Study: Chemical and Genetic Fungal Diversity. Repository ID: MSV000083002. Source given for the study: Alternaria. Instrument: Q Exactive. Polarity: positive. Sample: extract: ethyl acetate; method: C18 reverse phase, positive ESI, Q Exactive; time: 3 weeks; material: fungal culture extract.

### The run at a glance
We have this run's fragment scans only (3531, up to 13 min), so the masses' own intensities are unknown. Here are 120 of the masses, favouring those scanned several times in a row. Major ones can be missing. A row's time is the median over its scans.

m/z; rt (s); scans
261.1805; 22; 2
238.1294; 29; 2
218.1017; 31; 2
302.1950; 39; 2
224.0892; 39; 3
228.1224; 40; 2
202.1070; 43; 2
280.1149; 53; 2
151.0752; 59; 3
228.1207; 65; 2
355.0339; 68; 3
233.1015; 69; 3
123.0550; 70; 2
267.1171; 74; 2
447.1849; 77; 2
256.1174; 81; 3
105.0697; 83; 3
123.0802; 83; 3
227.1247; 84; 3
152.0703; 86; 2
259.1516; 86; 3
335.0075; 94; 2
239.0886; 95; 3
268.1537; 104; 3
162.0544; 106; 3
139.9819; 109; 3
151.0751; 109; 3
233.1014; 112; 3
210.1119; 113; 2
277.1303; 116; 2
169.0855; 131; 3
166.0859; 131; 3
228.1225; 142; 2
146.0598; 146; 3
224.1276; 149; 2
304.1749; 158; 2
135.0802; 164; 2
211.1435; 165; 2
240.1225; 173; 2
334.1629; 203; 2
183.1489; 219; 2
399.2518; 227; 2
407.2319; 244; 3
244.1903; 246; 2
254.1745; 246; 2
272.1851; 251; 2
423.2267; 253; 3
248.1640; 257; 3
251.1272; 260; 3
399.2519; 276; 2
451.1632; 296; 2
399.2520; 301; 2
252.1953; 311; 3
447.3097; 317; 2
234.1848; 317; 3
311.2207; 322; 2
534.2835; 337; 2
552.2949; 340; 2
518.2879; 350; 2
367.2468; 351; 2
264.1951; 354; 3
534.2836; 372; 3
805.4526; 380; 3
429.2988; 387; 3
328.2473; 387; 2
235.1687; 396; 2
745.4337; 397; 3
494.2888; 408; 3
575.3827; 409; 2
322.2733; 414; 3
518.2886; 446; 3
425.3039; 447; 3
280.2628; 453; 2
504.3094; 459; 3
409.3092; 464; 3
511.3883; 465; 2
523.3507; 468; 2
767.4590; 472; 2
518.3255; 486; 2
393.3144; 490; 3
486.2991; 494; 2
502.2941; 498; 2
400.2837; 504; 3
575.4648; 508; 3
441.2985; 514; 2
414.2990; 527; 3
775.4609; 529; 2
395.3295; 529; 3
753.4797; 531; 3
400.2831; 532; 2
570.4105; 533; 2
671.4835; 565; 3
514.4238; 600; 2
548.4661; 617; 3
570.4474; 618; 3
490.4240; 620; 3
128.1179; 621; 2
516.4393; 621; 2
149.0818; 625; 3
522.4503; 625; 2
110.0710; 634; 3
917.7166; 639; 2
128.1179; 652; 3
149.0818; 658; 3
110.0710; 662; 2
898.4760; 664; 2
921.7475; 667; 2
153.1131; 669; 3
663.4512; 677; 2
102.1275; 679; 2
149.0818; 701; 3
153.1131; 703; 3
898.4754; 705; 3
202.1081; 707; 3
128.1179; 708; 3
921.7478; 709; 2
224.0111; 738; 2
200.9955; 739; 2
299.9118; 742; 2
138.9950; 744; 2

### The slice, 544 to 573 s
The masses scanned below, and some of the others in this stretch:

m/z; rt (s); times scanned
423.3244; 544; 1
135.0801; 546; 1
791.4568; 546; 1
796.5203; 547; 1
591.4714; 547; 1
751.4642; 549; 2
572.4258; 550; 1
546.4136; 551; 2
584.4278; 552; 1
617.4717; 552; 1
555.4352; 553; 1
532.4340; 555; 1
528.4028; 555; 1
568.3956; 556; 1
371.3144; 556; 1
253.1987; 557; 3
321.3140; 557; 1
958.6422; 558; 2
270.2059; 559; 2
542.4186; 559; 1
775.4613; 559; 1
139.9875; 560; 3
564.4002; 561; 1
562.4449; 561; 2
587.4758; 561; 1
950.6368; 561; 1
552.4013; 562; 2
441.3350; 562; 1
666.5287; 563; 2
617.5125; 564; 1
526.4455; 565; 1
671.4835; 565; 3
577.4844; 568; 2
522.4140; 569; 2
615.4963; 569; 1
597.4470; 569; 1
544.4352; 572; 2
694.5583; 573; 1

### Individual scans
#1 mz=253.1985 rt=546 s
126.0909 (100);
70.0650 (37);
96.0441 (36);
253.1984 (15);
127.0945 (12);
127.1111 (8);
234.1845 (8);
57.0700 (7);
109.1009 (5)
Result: The ion is C15H26NO2+. What was isolated is the M+1 isotope of that ion.

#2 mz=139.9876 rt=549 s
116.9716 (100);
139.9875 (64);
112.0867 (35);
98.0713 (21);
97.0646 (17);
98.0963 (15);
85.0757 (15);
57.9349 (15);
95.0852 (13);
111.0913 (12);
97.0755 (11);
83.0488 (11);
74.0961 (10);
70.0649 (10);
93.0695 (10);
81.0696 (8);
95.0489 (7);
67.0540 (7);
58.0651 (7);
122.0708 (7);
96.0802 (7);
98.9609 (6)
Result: Unknown.

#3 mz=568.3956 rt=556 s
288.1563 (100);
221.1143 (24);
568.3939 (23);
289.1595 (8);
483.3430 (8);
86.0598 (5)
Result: The ion is C33H55NNaO5+. This ion alone may not settle the call.
Assigned peaks:
568.3939 = C33H55NNaO5+ precursor
483.3430 = C29H48NaO4+ loss of C4H7NO
288.1563 = C15H23NNaO3+
221.1143 = C11H18NaO3+
86.0598 = C4H8NO+

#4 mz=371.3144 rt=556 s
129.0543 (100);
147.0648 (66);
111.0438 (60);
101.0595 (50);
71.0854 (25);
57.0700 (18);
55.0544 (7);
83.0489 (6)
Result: Neutral formula C22H42O4 ([M+H]+); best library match Di(2-ethylhexyl) adipate, SMILES CCCCC(CC)COC(=O)CCCCC(=O)OCC(CC)CCCC. Isomers are not excluded. Belongs to Lipids and lipid-like molecules / Fatty Acyls.
Assigned peaks:
147.0648 = C6H11O4+
129.0543 = C6H9O3+
111.0438 = C6H7O2+
101.0595 = C5H9O2+
83.0489 = C5H7O+
71.0854 = C5H11+
57.0700 = C4H9+
55.0544 = C4H7+

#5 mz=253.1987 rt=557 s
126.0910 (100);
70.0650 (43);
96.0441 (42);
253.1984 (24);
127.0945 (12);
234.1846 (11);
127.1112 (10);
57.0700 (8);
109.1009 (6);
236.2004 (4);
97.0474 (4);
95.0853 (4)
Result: The ion is C15H26NO2+. What was isolated is the M+1 isotope of that ion.

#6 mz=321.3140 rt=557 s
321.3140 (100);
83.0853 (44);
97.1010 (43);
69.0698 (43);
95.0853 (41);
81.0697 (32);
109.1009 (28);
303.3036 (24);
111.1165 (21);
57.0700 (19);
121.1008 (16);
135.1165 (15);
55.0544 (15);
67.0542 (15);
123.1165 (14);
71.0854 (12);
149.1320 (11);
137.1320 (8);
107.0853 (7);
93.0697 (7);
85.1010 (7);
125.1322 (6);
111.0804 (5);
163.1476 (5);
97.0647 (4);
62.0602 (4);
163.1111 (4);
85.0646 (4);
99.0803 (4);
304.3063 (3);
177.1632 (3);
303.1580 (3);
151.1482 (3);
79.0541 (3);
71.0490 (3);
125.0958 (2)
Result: The ion is C22H41O+. Class: Fatty Acyls.
Assigned peaks:
321.3140 = C22H41O+ precursor
303.3036 = C22H39+ loss of H2O
177.1632 = C13H21+ loss of C9H20O
163.1476 = C12H19+ loss of C10H22O
151.1482 = C11H19+ loss of C11H22O
149.1320 = C11H17+ loss of C11H24O
137.1320 = C10H17+ loss of C12H24O
135.1165 = C10H15+ loss of C12H26O
125.1322 = C9H17+ loss of C13H24O
125.0958 = C8H13O+ loss of C14H28
123.1165 = C9H15+ loss of C13H26O
121.1008 = C9H13+
111.1165 = C8H15+
111.0804 = C7H11O+
109.1009 = C8H13+
107.0853 = C8H11+
99.0803 = C6H11O+
97.1010 = C7H13+
97.0647 = C6H9O+
95.0853 = C7H11+
93.0697 = C7H9+
85.1010 = C6H13+
85.0646 = C5H9O+
83.0853 = C6H11+
81.0697 = C6H9+
79.0541 = C6H7+
71.0854 = C5H11+
71.0490 = C4H7O+
69.0698 = C5H9+
67.0542 = C5H7+
57.0700 = C4H9+
55.0544 = C4H7+

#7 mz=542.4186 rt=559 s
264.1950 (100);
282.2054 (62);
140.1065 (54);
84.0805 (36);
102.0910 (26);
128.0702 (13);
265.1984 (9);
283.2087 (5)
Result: Ion formula probably C34H56NO4+. This ion alone may not settle the call.
Assigned peaks:
282.2054 = C16H28NO3+
264.1950 = C16H26NO2+
140.1065 = C8H14NO+
128.0702 = C6H10NO2+
102.0910 = C5H12NO+
84.0805 = C5H10N+

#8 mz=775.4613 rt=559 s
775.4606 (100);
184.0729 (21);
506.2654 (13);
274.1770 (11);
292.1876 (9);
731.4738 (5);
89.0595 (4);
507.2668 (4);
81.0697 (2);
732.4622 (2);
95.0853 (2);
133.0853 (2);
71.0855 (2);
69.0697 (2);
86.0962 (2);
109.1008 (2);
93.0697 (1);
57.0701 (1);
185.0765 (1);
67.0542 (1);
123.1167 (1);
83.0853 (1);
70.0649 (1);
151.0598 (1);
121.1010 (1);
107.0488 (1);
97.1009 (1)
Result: Precursor loses CO2 to 731.4738. Low-mass fragments fit 151.0598 C5H11O5+, 133.0853 C6H13O3+, 123.1167 C9H15+, 109.1008 C8H13+, 95.0853 C7H11+, 93.0697 C7H9+, 89.0595 C4H9O2+, 86.0962 C5H12N+, 83.0853 C6H11+, 81.0697 C6H9+, 71.0855 C5H11+, 70.0649 C4H8N+, 69.0697 C5H9+, 67.0542 C5H7+, 57.0701 C4H9+.

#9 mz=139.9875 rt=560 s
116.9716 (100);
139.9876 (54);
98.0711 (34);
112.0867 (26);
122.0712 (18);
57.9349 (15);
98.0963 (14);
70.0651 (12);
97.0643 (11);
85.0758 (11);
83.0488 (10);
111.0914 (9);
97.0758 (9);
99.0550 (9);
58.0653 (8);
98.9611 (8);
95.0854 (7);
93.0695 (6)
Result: Unassigned.

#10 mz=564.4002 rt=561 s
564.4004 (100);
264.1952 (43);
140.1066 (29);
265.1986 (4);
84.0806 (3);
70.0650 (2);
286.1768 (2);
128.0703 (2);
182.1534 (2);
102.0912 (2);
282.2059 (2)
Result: Likely formula C31H59NO5 ([M+K]+, ion C31H59KNO5+). This ion alone may not settle the call.
Assigned peaks:
564.4004 = C31H59KNO5+ precursor
286.1768 = C13H29KNO3+
282.2059 = C16H28NO3+
264.1952 = C16H26NO2+
182.1534 = C11H20NO+
140.1066 = C8H14NO+
128.0703 = C6H10NO2+
102.0912 = C5H12NO+
84.0806 = C5H10N+
70.0650 = C4H8N+

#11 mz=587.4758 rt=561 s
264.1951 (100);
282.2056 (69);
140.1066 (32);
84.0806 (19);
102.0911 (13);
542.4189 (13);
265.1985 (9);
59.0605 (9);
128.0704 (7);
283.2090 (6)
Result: Precursor loses C2H7N to 542.4189. Low-mass fragments fit 140.1066 C8H14NO+, 128.0704 C6H10NO2+, 102.0911 C5H12NO+, 84.0806 C5H10N+, 59.0605 C2H7N2+. Formula candidates: C36H63N2O4+, score 0.27.

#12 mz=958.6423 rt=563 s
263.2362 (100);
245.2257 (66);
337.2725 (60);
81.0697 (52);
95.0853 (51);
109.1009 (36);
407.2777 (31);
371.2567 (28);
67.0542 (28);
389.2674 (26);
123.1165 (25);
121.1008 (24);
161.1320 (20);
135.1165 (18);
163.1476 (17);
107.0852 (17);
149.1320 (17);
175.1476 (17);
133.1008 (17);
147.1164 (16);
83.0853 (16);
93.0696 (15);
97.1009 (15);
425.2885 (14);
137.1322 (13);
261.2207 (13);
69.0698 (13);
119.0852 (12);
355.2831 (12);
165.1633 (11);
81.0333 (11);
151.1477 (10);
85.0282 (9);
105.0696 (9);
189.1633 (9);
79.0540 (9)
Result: Low-mass fragments fit 165.1633 C12H21+, 163.1476 C12H19+, 161.1320 C12H17+, 151.1477 C11H19+, 149.1320 C11H17+, 147.1164 C11H15+, 137.1322 C10H17+, 135.1165 C10H15+, 133.1008 C10H13+, 123.1165 C9H15+, 121.1008 C9H13+, 119.0852 C9H11+, 109.1009 C8H13+, 107.0852 C8H11+, 105.0696 C8H9+, 97.1009 C7H13+, 95.0853 C7H11+, 93.0696 C7H9+, 85.0282 C4H5O2+, 83.0853 C6H11+, 81.0697 C6H9+, 81.0333 C5H5O+, 79.0540 C6H7+, 69.0698 C5H9+, 67.0542 C5H7+.

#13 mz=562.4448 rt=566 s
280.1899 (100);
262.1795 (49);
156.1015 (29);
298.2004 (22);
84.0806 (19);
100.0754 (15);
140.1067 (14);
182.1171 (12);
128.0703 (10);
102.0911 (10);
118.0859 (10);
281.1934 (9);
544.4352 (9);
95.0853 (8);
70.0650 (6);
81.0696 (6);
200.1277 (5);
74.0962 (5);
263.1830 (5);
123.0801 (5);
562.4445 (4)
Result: The ion is C34H60NO5+.
Assigned peaks:
562.4445 = C34H60NO5+ precursor
544.4352 = C34H58NO4+ loss of H2O
298.2004 = C16H28NO4+
280.1899 = C16H26NO3+
262.1795 = C16H24NO2+
200.1277 = C10H18NO3+
182.1171 = C10H16NO2+
156.1015 = C8H14NO2+
140.1067 = C8H14NO+
128.0703 = C6H10NO2+
123.0801 = C8H11O+
118.0859 = C5H12NO2+
102.0911 = C5H12NO+
100.0754 = C5H10NO+
95.0853 = C7H11+
84.0806 = C5H10N+
81.0696 = C6H9+
74.0962 = C4H12N+
70.0650 = C4H8N+

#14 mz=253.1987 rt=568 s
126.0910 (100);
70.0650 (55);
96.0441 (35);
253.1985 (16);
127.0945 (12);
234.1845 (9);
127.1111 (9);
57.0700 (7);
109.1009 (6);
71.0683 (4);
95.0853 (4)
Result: The ion is C15H26NO2+. What was isolated is the M+1 isotope of that ion.

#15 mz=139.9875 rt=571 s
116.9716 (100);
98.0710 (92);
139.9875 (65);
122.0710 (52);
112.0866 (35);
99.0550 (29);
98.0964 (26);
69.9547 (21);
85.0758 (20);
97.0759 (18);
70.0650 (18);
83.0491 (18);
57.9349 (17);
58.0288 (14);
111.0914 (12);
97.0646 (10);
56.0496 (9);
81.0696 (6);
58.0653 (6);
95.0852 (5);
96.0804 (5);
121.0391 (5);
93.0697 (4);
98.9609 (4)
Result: No annotation.

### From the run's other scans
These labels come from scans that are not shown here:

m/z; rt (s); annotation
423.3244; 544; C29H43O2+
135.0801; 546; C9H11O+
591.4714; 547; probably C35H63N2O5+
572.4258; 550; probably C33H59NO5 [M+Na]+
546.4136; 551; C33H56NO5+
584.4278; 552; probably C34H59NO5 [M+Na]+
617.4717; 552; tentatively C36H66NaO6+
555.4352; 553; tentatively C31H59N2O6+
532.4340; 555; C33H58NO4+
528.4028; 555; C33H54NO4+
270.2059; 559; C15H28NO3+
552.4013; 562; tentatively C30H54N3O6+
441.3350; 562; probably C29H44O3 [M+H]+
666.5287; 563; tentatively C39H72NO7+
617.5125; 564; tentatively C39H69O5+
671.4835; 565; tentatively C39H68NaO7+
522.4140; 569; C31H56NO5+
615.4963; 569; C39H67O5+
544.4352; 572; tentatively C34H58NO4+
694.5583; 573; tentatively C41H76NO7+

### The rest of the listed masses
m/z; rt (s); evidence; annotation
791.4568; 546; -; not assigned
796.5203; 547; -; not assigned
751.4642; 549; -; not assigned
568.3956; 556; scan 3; probably C33H55NNaO5+
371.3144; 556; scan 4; putatively Di(2-ethylhexyl) adipate, C22H42O4 [M+H]+, usually a lab contaminant
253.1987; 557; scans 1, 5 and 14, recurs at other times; perhaps an isotope peak of C15H26NO2+ (perhaps background, or a peak's tail)
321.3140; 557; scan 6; C22H41O+
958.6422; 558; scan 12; not assigned
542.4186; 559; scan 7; tentatively C34H56NO4+
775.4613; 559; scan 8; not assigned
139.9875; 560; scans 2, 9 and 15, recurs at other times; not assigned (perhaps background, or a peak's tail)
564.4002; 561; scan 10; probably C31H59NO5 [M+K]+
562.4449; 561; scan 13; C34H60NO5+
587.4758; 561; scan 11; not assigned
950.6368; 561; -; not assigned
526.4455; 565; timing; probably [M+H]+ of the molecule that gives 564.4002 (C31H59NO5)
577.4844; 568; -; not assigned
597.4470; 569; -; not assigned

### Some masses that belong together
- At 561 s, 2 masses probably come from one molecule, C31H59NO5: 564.4002 [M+K]+ and 526.4455 [M+H]+.